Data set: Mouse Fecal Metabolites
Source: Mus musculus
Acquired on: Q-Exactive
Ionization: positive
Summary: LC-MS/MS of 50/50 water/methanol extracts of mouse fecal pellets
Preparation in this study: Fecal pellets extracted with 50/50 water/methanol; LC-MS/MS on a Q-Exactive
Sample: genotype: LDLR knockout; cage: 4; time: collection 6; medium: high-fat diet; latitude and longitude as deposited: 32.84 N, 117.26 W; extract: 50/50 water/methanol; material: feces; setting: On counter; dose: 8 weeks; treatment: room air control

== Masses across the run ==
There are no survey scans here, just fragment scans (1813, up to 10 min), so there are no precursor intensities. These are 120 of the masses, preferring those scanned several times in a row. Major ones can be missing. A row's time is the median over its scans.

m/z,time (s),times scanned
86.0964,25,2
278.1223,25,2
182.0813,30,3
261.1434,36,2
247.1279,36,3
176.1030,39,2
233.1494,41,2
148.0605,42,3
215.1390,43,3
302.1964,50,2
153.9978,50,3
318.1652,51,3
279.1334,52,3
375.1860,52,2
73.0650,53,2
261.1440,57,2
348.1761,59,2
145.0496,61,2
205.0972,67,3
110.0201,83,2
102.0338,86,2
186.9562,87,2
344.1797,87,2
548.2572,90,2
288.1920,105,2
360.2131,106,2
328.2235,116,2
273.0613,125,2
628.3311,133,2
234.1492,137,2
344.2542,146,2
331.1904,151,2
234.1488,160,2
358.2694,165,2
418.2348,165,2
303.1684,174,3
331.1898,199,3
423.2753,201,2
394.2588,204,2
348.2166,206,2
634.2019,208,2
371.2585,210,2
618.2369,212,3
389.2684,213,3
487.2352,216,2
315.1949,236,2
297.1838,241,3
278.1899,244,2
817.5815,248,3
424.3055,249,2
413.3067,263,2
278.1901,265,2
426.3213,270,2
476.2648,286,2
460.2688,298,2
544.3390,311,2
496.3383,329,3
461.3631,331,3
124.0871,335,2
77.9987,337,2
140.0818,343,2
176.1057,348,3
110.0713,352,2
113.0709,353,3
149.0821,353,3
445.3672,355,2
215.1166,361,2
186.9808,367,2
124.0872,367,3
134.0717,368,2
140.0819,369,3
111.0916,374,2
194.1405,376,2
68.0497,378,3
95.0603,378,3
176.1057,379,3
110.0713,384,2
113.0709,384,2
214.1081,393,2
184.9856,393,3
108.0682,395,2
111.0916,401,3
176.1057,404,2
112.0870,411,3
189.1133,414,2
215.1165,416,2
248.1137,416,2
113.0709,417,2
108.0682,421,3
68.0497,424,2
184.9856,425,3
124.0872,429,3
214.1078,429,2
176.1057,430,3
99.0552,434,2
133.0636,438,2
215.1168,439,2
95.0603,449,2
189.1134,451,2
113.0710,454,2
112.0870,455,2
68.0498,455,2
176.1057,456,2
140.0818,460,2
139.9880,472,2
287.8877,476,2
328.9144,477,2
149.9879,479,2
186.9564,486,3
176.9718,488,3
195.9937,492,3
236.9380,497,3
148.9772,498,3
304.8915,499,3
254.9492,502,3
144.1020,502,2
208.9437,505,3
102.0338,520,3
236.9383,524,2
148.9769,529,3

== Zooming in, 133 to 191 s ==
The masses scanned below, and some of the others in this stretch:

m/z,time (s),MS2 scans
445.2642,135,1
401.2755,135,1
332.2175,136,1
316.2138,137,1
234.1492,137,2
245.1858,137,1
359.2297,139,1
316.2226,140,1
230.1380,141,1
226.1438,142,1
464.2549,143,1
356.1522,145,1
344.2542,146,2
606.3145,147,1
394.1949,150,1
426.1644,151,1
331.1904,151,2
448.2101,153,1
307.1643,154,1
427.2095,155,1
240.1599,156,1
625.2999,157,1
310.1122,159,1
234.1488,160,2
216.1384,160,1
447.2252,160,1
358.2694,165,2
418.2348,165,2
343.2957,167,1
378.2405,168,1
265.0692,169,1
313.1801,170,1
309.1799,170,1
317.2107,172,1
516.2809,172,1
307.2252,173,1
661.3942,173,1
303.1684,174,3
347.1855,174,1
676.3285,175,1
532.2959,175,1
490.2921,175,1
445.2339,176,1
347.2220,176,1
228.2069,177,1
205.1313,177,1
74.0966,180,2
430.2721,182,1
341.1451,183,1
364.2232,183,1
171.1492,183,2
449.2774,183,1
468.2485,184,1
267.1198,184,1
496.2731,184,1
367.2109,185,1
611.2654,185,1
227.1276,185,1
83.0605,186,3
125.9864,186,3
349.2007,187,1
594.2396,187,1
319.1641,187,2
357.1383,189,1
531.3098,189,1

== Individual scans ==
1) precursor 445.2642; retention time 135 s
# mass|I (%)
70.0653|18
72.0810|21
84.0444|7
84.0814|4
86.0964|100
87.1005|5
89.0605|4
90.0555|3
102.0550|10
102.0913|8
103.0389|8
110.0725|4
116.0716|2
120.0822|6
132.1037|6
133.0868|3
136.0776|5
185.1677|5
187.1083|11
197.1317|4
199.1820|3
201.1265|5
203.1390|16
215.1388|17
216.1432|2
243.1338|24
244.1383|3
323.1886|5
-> C20H37N4O7+; most likely C20H36N4O7 as [M+H]+. No structure assigned. Estimated probability 0.87. Class: Polypeptides. A better scan would help confirm this.
Fragment ions:
  m/z 70.0653 C4H8N+
  m/z 72.0810 C4H10N+
  m/z 84.0444 C4H6NO+
  m/z 84.0814 C5H10N+
  m/z 86.0964 C5H12N+
  m/z 89.0605 C4H9O2+
  m/z 102.0550 C4H8NO2+
  m/z 102.0913 C5H12NO+
  m/z 103.0389 C4H7O3+
  m/z 187.1083 C8H15N2O3+
  m/z 197.1317 C15H17+
  m/z 201.1265 C14H17O+
  m/z 203.1390 C9H19N2O3+
  m/z 215.1388 C10H19N2O3+
  m/z 243.1338 C11H19N2O4+

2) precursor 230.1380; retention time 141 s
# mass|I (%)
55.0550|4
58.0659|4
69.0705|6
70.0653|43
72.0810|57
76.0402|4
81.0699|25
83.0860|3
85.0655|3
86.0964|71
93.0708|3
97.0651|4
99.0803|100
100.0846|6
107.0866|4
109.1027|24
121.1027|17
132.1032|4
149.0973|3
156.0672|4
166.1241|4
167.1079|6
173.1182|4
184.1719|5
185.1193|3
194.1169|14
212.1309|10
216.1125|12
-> C11H20NO4+; most likely C11H19NO4 as [M+H]+. No structure assigned. Estimated probability 0.88. Class: Carboxylic acids and derivatives.
Fragment ions:
  m/z 55.0550 C4H7+
  m/z 69.0705 C5H9+
  m/z 70.0653 C4H8N+
  m/z 72.0810 C4H10N+
  m/z 81.0699 C6H9+
  m/z 86.0964 C5H12N+
  m/z 97.0651 C6H9O+
  m/z 99.0803 C6H11O+
  m/z 194.1169 C11H16NO2+ (loss of 2 H2O)

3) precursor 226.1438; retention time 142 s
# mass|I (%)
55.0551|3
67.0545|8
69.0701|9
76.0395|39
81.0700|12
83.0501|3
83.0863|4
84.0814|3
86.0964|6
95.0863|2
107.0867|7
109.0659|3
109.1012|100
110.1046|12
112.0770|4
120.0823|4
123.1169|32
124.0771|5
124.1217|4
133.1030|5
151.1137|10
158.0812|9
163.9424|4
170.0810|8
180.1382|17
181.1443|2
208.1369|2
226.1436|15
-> Composition C12H20NO3+; not identified further. Estimated probability 1.00. Class: Carboxylic acids and derivatives.
Fragment ions:
  m/z 67.0545 C5H7+
  m/z 69.0701 C5H9+
  m/z 76.0395 C2H6NO2+
  m/z 81.0700 C6H9+
  m/z 86.0964 C5H12N+
  m/z 109.1012 C8H13+
  m/z 123.1169 C9H15+
  m/z 158.0812 C7H12NO3+ (loss of C5H8)
  m/z 170.0810 C8H12NO3+ (loss of C4H8)
  m/z 180.1382 C11H18NO+ (loss of CH2O2)
  m/z 226.1436 precursor

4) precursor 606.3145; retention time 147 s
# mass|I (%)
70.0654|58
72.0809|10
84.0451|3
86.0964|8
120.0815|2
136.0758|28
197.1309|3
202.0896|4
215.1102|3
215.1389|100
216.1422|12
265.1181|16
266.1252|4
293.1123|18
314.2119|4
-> Composition C29H44N5O9+; not identified further. Estimated probability 0.98. Class: Polypeptides.
Fragment ions:
  m/z 70.0654 C4H8N+
  m/z 72.0809 C4H10N+
  m/z 86.0964 C5H12N+
  m/z 136.0758 C8H10NO+
  m/z 215.1389 C10H19N2O3+
  m/z 265.1181 C13H17N2O4+
  m/z 293.1123 C14H17N2O5+
  m/z 314.2119 C20H28NO2+

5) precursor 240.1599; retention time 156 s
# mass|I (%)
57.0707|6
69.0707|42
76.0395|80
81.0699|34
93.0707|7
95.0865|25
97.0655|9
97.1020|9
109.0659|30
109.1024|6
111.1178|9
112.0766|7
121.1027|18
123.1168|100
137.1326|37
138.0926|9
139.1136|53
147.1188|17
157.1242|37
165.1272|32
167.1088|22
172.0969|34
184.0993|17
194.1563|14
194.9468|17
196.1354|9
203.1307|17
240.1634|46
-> C13H22NO3+; most likely C13H21NO3 as [M+H]+. No structure assigned. Estimated probability 0.90. Class: Carboxylic acids and derivatives.
Structure candidates for C13H21NO3 [M+H]+, most likely first:
  CC(C)=CCCC(C)=CCC(=O)NCC(=O)O (in silico) 16%
  other 84%
Fragment ions:
  m/z 57.0707 C4H9+
  m/z 69.0707 C5H9+
  m/z 76.0395 C2H6NO2+
  m/z 81.0699 C6H9+
  m/z 93.0707 C7H9+
  m/z 95.0865 C7H11+
  m/z 97.0655 C6H9O+
  m/z 97.1020 C7H13+
  m/z 111.1178 C8H15+
  m/z 112.0766 C6H10NO+
  m/z 123.1168 C9H15+
  m/z 137.1326 C10H17+
  m/z 165.1272 C11H17O+ (loss of C2H5NO2)
  m/z 172.0969 C8H14NO3+ (loss of C5H8)
  m/z 203.1307 C13H17NO+•

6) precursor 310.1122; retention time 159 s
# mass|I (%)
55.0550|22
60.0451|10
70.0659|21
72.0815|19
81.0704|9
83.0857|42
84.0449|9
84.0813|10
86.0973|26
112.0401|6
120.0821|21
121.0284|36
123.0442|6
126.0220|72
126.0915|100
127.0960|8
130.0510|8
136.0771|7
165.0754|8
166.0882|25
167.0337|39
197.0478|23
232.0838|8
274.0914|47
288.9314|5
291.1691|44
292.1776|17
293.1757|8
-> [M+H]+ of C11H19NO9; a weak lead is N-acetylneuraminate, CC(=O)NC1C(O)CC(O)(C(=O)O)OC1C(O)C(O)CO or something close to it. A better scan would help confirm this. Estimated probability 0.61.
Structure candidates for C11H19NO9 [M+H]+, most likely first:
  N-acetylneuraminate, CC(=O)NC1C(O)CC(O)(C(=O)O)OC1C(O)C(O)CO 40%
  Aceneuramic acid, CC(=O)NC(C(O)CC(=O)C(=O)O)C(O)C(O)C(O)CO 5%
  CC(=O)NC1C(O)CC(O)(C(=O)O)OC(CO)C(O)C1O 3%
  other 52%
Fragment ions:
  m/z 55.0550 C4H7+
  m/z 60.0451 C2H6NO+
  m/z 70.0659 C4H8N+
  m/z 72.0815 C4H10N+
  m/z 81.0704 C6H9+
  m/z 83.0857 C6H11+
  m/z 84.0449 C4H6NO+
  m/z 84.0813 C5H10N+
  m/z 86.0973 C5H12N+
  m/z 112.0401 C5H6NO2+
  m/z 121.0284 C7H5O2+
  m/z 123.0442 C7H7O2+
  m/z 126.0915 C7H12NO+
  m/z 165.0754 C6H13O5+
  m/z 167.0337 C8H7O4+
  m/z 274.0914 C11H16NO7+ (loss of 2 H2O)

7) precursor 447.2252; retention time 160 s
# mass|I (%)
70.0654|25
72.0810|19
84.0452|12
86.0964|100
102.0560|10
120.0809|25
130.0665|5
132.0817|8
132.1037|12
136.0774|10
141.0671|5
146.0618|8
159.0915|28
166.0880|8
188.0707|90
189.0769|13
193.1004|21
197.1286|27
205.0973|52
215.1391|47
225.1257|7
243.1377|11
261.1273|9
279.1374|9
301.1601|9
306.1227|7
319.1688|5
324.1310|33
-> [M+H]+ of C22H30N4O6; a weak lead is CCC(C)C(NC(=O)C(N)CCC(=O)O)C(=O)NC(Cc1c[nH]c2ccccc12)C(=O)O or something close to it. Estimated probability 0.52. Class: Polypeptides.
Fragment ions:
  m/z 70.0654 C4H8N+
  m/z 72.0810 C4H10N+
  m/z 84.0452 C4H6NO+
  m/z 86.0964 C5H12N+
  m/z 102.0560 C4H8NO2+
  m/z 120.0809 C8H10N+
  m/z 132.0817 C9H10N+
  m/z 159.0915 C10H11N2+
  m/z 188.0707 C11H10NO2+
  m/z 193.1004 C15H13+
  m/z 197.1286 C10H17N2O2+
  m/z 205.0973 C11H13N2O2+
  m/z 215.1391 C10H19N2O3+
  m/z 243.1377 C16H19O2+
  m/z 261.1273 C19H17O+
  m/z 279.1374 C19H19O2+
  m/z 324.1310 C15H20N2O6+•

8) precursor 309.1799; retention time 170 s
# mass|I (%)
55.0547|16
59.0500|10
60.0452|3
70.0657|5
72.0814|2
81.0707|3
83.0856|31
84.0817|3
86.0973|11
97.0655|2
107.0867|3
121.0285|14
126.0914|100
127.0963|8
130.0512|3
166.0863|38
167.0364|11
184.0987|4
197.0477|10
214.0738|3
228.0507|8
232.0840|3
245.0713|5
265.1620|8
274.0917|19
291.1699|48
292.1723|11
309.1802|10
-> Formula C16H24N2O4 ([M+H]+), rings plus double bonds: 6. No structure assigned.
Fragment ions:
  m/z 55.0547 C4H7+
  m/z 59.0500 C3H7O+
  m/z 70.0657 C4H8N+
  m/z 83.0856 C6H11+
  m/z 86.0973 C5H12N+
  m/z 121.0285 C7H5O2+
  m/z 126.0914 C7H12NO+
  m/z 166.0863 C9H12NO2+
  m/z 291.1699 C16H23N2O3+ (loss of H2O)
  m/z 309.1802 precursor

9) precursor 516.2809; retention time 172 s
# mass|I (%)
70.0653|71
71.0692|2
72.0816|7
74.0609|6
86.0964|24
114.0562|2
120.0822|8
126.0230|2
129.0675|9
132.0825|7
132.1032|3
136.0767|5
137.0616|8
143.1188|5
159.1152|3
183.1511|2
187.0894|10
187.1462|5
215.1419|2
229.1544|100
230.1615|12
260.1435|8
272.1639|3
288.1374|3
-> C26H38N5O6+; most likely C26H37N5O6 as [M+H]+. No structure assigned. Estimated probability 0.97.
Structure candidates for C26H37N5O6 [M+H]+, most likely first:
  CCC(C)C(NC(=O)C1CCCN1C(=O)C(Cc1c[nH]c2ccccc12)NC(=O)C(N)C(C)O)C(=O)O (in silico) 9%
  CC(C)CC(NC(=O)C1CCCN1C(=O)C(Cc1c[nH]c2ccccc12)NC(=O)C(N)C(C)O)C(=O)O (in silico) 4%
  other 87%
Fragment ions:
  m/z 70.0653 C4H8N+
  m/z 72.0816 C4H10N+
  m/z 74.0609 C3H8NO+
  m/z 86.0964 C5H12N+
  m/z 136.0767 C8H10NO+
  m/z 143.1188 C7H15N2O+
  m/z 229.1544 C11H21N2O3+
  m/z 230.1615 C9H20N5O2+
  m/z 260.1435 C19H18N+

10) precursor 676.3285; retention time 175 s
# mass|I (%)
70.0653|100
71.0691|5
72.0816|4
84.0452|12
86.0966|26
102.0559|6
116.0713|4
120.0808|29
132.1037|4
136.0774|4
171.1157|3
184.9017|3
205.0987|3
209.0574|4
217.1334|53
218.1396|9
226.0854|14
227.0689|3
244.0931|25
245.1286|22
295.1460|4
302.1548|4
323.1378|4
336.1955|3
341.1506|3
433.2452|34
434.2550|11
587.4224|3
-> C31H46N7O10+; most likely C31H45N7O10 as [M+H]+. No structure assigned. Estimated probability 0.98. Class: Polypeptides.
Fragment ions:
  m/z 70.0653 C4H8N+
  m/z 72.0816 C4H10N+
  m/z 84.0452 C4H6NO+
  m/z 86.0966 C5H12N+
  m/z 102.0559 C4H8NO2+
  m/z 120.0808 C8H10N+
  m/z 217.1334 C13H17N2O+
  m/z 226.0854 C14H12NO2+
  m/z 245.1286 C14H17N2O2+
  m/z 323.1378 C19H19N2O3+

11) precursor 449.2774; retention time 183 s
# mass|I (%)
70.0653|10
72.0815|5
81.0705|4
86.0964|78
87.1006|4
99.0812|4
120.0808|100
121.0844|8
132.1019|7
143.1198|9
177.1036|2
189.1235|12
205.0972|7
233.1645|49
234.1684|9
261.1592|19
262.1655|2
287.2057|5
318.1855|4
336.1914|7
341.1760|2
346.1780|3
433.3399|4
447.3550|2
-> C23H37N4O5+; most likely C23H36N4O5 as [M+H]+. No structure assigned. Estimated probability 0.85. Class: Polypeptides. A better scan would help confirm this.
Fragment ions:
  m/z 70.0653 C4H8N+
  m/z 72.0815 C4H10N+
  m/z 86.0964 C5H12N+
  m/z 99.0812 C6H11O+
  m/z 120.0808 C8H10N+
  m/z 132.1019 C6H14NO2+
  m/z 189.1235 C8H17N2O3+
  m/z 205.0972 C11H13N2O2+
  m/z 233.1645 C14H21N2O+
  m/z 261.1592 C15H21N2O2+
  m/z 318.1855 C22H24NO+
  m/z 336.1914 C17H26N3O4+

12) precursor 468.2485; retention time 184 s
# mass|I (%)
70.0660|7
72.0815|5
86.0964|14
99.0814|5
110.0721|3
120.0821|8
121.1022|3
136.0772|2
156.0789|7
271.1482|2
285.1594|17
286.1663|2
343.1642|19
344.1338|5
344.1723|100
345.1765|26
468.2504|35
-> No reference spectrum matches. No confident formula. Low-mass fragments fit 86.0964 C5H12N+, 72.0815 C4H10N+, 70.0660 C4H8N+.

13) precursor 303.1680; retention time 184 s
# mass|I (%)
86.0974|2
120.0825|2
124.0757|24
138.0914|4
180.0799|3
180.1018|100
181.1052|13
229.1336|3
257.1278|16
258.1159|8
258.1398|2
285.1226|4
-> Best ion formula, uncertain: C17H23N2O3+. May be an in-source fragment. Estimated probability 0.53.
Fragment ions:
  m/z 124.0757 C7H10NO+
  m/z 180.1018 C10H14NO2+
  m/z 257.1278 C15H17N2O2+ (loss of C2H6O)

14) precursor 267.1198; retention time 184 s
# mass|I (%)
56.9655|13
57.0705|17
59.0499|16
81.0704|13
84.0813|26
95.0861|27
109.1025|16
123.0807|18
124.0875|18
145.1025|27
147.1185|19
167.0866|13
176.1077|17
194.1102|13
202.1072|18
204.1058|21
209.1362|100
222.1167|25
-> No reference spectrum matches. No confident formula. Low-mass fragments fit 123.0807 C8H11O+, 95.0861 C7H11+, 81.0704 C6H9+, 59.0499 C3H7O+, 57.0705 C4H9+.

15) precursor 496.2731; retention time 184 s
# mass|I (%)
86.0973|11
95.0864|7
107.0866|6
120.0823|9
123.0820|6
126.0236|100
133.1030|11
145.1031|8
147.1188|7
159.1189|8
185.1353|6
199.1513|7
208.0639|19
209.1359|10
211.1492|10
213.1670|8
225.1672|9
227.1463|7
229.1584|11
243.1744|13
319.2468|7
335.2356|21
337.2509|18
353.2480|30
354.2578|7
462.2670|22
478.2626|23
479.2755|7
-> Composition C26H42NO6S+; not identified further. Estimated probability 1.00. Class: Steroids and steroid derivatives.
Fragment ions:
  m/z 86.0973 C5H12N+
  m/z 95.0864 C7H11+
  m/z 185.1353 C11H21S+
  m/z 199.1513 C12H23S+
  m/z 208.0639 C7H14NO4S+
  m/z 209.1359 C13H21S+
  m/z 211.1492 C16H19+
  m/z 213.1670 C13H25S+
  m/z 225.1672 C14H25S+
  m/z 227.1463 C13H23OS+
  m/z 229.1584 C16H21O+
  m/z 243.1744 C17H23O+
  m/z 335.2356 C24H31O+
  m/z 337.2509 C24H33O+
  m/z 353.2480 C24H33O2+
  m/z 478.2626 C26H40NO5S+ (loss of H2O)

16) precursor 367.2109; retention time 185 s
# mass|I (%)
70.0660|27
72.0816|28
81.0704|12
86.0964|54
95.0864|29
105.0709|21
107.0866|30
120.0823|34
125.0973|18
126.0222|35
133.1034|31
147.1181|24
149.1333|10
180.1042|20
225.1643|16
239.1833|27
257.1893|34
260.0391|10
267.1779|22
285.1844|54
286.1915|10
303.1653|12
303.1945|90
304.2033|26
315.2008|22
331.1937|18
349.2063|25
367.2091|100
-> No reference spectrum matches. No confident formula. Neutral losses: CH2O2 + H2O to 303.1945. Low-mass fragments fit 149.1333 C11H17+, 105.0709 C8H9+, 95.0864 C7H11+, 86.0964 C5H12N+, 81.0704 C6H9+, 72.0816 C4H10N+, 70.0660 C4H8N+. Commonly read as 86.0964 (leucine or isoleucine immonium), 70.0660 (proline immonium), though other structures fit.

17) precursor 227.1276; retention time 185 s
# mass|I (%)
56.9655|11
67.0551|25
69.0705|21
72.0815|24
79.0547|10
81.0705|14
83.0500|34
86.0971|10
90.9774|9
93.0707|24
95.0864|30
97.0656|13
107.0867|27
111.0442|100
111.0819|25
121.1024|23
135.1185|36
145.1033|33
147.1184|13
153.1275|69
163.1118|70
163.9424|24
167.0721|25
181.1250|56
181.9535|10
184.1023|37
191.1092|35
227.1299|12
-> C12H19O4+; most likely C12H18O4 as [M+H]+. No structure assigned. A better scan would help confirm this. Estimated probability 0.81.
Fragment ions:
  m/z 67.0551 C5H7+
  m/z 69.0705 C5H9+
  m/z 79.0547 C6H7+
  m/z 81.0705 C6H9+
  m/z 83.0500 C5H7O+
  m/z 93.0707 C7H9+
  m/z 95.0864 C7H11+
  m/z 97.0656 C6H9O+
  m/z 111.0442 C6H7O2+
  m/z 153.1275 C10H17O+ (loss of C2H2O3)
  m/z 163.1118 C11H15O+ (loss of CH2O2 + H2O)
  m/z 227.1299 precursor

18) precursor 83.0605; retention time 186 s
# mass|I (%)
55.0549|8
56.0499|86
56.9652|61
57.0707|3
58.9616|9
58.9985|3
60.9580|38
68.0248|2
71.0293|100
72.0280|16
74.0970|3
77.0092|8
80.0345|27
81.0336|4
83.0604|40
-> Composition C4H7N2+; not identified further. A better scan would help confirm this. Much of the strong signal is not assigned to this ion.

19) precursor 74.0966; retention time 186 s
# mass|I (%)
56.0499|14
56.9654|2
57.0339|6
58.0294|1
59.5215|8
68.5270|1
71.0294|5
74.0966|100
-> Best ion formula, uncertain: C4H12N+. A better scan would help confirm this.

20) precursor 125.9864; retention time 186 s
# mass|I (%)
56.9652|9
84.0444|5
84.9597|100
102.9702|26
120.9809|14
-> Probably not a sample metabolite as such: calcium adduct ion, CaC3H4NO2+. Estimated probability 0.65.

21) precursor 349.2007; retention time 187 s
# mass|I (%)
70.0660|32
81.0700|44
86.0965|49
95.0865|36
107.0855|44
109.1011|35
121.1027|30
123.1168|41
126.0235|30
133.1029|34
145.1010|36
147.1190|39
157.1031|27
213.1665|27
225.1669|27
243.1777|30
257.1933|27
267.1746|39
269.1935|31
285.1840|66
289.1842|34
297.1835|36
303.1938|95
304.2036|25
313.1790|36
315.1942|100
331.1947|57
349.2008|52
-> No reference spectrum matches. No confident formula. Neutral losses: 2 H2O to 313.1790, CH2O2 + H2O to 285.1840. Low-mass fragments fit 145.1010 C11H13+, 123.1168 C9H15+, 109.1011 C8H13+, 107.0855 C8H11+, 95.0865 C7H11+, 86.0965 C5H12N+, 81.0700 C6H9+, 70.0660 C4H8N+. Commonly read as 86.0965 (leucine or isoleucine immonium), 70.0660 (proline immonium), though other structures fit.

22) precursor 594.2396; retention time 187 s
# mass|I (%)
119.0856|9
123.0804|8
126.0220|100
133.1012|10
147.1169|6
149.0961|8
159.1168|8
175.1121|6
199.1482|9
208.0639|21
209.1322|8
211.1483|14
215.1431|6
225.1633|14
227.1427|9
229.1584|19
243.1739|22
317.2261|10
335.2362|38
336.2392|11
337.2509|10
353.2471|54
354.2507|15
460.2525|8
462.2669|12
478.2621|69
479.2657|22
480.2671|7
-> C26H44NO10S2+; most likely C26H43NO10S2 as [M+H]+. No structure assigned. Estimated probability 0.91. Class: Steroids and steroid derivatives.
Structure candidates for C26H43NO10S2 [M+H]+, most likely first:
  CC(CCC(=O)NCCS(=O)(=O)O)C1CCC2C3C(OS(=O)(=O)O)CC4CC(=O)CCC4(C)C3CC(O)C12C (in silico) 8%
  CC(CCC(=O)NCCS(=O)(=O)O)C1CCC2C3C(O)C=C4CC(OS(=O)(=O)O)CCC4(C)C3CC(O)C12C 7%
  CC(CCC(=O)NCCS(=O)(=O)O)C1CCC2C3C(O)CC4CC(=O)CCC4(C)C3CC(OS(=O)(=O)O)C12C (in silico) 6%
  other 79%
Fragment ions:
  m/z 119.0856 C9H11+
  m/z 123.0804 C8H11O+
  m/z 126.0220 C2H8NO3S+
  m/z 133.1012 C10H13+
  m/z 147.1169 C11H15+
  m/z 149.0961 C10H13O+
  m/z 159.1168 C12H15+
  m/z 175.1121 C12H15O+
  m/z 199.1482 C15H19+
  m/z 208.0639 C7H14NO4S+
  m/z 209.1322 C16H17+
  m/z 211.1483 C16H19+
  m/z 215.1431 C15H19O+
  m/z 225.1633 C17H21+
  m/z 227.1427 C16H19O+
  m/z 229.1584 C16H21O+
  m/z 243.1739 C17H23O+
  m/z 317.2261 C24H29+
  m/z 335.2362 C24H31O+
  m/z 337.2509 C24H33O+
  m/z 353.2471 C24H33O2+
  m/z 462.2669 C22H40NO9+
  m/z 478.2621 C22H40NO10+

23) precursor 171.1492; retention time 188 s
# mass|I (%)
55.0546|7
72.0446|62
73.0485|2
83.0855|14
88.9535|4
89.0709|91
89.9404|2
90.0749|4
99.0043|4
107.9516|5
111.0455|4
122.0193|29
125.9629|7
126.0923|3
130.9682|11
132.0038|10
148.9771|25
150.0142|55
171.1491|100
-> Tentatively 3-Cyclohexyl-1,1-dimethylurea, CN(C)C(=O)NC1CCCCC1 (C9H18N2O, [M+H]+). Estimated probability 0.62.
Structure candidates for C9H18N2O [M+H]+, most likely first:
  3-Cyclohexyl-1,1-dimethylurea, CN(C)C(=O)NC1CCCCC1 62%
  other 38%
Fragment ions:
  m/z 55.0546 C4H7+
  m/z 72.0446 C3H6NO+ (loss of C6H13N)
  m/z 83.0855 C6H11+ (loss of C3H8N2O)
  m/z 89.0709 C3H9N2O+ (loss of C6H10)
  m/z 171.1491 precursor

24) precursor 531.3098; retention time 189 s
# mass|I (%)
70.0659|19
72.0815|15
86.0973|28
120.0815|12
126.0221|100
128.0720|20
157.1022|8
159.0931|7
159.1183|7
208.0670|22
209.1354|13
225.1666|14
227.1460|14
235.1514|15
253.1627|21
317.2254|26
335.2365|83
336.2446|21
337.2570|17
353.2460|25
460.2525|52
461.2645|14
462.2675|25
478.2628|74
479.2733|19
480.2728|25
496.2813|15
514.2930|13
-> [M+NH4]+ of C26H43NO7S; a weak lead is 7-oxo-taurodeoxycholate, CC(CCC(=O)NCCS(=O)(=O)O)C1CCC2C3C(=O)CC4CC(O)CCC4(C)C3CC(O)C12C or something close to it. Estimated probability 0.50. Class: Steroids and steroid derivatives.
Structure candidates for C26H43NO7S [M+NH4]+, most likely first:
  7-oxo-taurodeoxycholate, CC(CCC(=O)NCCS(=O)(=O)O)C1CCC2C3C(=O)CC4CC(O)CCC4(C)C3CC(O)C12C 39%
  other 61%
Fragment ions:
  m/z 70.0659 C4H8N+
  m/z 72.0815 C4H10N+
  m/z 86.0973 C5H12N+
  m/z 120.0815 C8H10N+
  m/z 126.0221 C2H8NO3S+
  m/z 208.0670 C10H12N2OS+•
  m/z 209.1354 C13H21S+
  m/z 225.1666 C14H25S+
  m/z 227.1460 C13H23OS+
  m/z 235.1514 C15H23S+
  m/z 253.1627 C15H25OS+
  m/z 460.2525 C26H38NO4S+
  m/z 478.2628 C26H40NO5S+ (loss of 2 H2O + NH3)

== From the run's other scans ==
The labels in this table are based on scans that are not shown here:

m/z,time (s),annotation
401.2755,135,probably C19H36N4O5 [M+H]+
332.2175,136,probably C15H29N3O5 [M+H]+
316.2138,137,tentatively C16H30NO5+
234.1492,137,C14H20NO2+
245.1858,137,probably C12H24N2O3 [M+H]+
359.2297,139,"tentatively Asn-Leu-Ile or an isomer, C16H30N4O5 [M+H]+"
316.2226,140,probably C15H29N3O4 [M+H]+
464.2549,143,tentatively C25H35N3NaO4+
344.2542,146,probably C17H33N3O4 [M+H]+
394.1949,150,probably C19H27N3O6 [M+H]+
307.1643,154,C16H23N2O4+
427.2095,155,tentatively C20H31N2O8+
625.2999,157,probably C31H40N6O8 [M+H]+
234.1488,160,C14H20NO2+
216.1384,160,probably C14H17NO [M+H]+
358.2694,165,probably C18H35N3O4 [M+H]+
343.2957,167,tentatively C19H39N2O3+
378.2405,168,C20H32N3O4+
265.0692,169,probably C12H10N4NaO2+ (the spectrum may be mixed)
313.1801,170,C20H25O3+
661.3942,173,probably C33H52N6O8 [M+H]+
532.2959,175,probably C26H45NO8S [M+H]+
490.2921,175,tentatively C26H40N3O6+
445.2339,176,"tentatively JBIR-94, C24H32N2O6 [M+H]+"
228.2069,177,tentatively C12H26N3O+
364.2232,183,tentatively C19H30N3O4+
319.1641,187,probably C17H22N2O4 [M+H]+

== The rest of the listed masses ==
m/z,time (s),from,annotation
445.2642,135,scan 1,probably C20H36N4O7 [M+H]+
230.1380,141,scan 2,probably C11H19NO4 [M+H]+
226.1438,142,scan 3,C12H20NO3+
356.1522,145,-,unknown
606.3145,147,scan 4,C29H44N5O9+
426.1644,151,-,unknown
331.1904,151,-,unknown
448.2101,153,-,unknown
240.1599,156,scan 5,probably C13H21NO3 [M+H]+
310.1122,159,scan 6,"tentatively N-acetylneuraminate or an isomer, C11H19NO9 [M+H]+"
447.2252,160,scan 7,"tentatively CCC(C)C(NC(=O)C(N)CCC(=O)O)C(=O)NC(Cc1c[nH]c2ccccc12)C(=O)O or an isomer, C22H30N4O6 [M+H]+"
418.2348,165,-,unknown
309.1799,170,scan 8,probably C16H24N2O4 [M+H]+
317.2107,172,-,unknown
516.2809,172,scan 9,probably C26H37N5O6 [M+H]+
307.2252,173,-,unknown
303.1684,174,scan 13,tentatively C17H23N2O3+
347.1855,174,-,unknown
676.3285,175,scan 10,probably C31H45N7O10 [M+H]+
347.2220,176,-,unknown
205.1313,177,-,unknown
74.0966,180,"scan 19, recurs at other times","tentatively C4H12N+ (perhaps background, or a peak's tail)"
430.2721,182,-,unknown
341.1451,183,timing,probably [M+Na]+ of the molecule that gives 319.1641 (C17H22N2O4)
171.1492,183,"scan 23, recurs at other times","tentatively 3-Cyclohexyl-1,1-dimethylurea, C9H18N2O [M+H]+ (perhaps background, or a peak's tail)"
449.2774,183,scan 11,probably C23H36N4O5 [M+H]+
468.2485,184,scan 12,unknown
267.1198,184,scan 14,unknown
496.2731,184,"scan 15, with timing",probably [M+H-H2O]+ of the molecule that gives 531.3098 (tentatively 7-oxo-taurodeoxycholate or an isomer)
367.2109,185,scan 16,unknown
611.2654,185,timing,probably [M+NH4]+ of the molecule that gives 594.2396 (C26H43NO10S2)
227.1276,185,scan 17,probably C12H18O4 [M+H]+
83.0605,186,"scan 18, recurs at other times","probably C4H7N2+ (the spectrum may be mixed) (perhaps background, or a peak's tail)"
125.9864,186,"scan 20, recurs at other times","probably a calcium adduct ion (perhaps background, or a peak's tail)"
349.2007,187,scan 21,unknown
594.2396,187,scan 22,probably C26H43NO10S2 [M+H]+
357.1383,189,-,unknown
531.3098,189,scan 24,"tentatively 7-oxo-taurodeoxycholate or an isomer, C26H43NO7S [M+NH4]+"

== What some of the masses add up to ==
- At 187 s, 2 masses probably come from one molecule, C26H43NO10S2: 594.2396 [M+H]+ and 611.2654 [M+NH4]+.
- At 187 s, 2 masses probably come from one molecule, C17H22N2O4: 319.1641 [M+H]+ and 341.1451 [M+Na]+.
- At 189 s, 2 masses probably come from one molecule, tentatively 7-oxo-taurodeoxycholate or an isomer (C26H43NO7S): 531.3098 [M+NH4]+ and 496.2731 [M+H-H2O]+.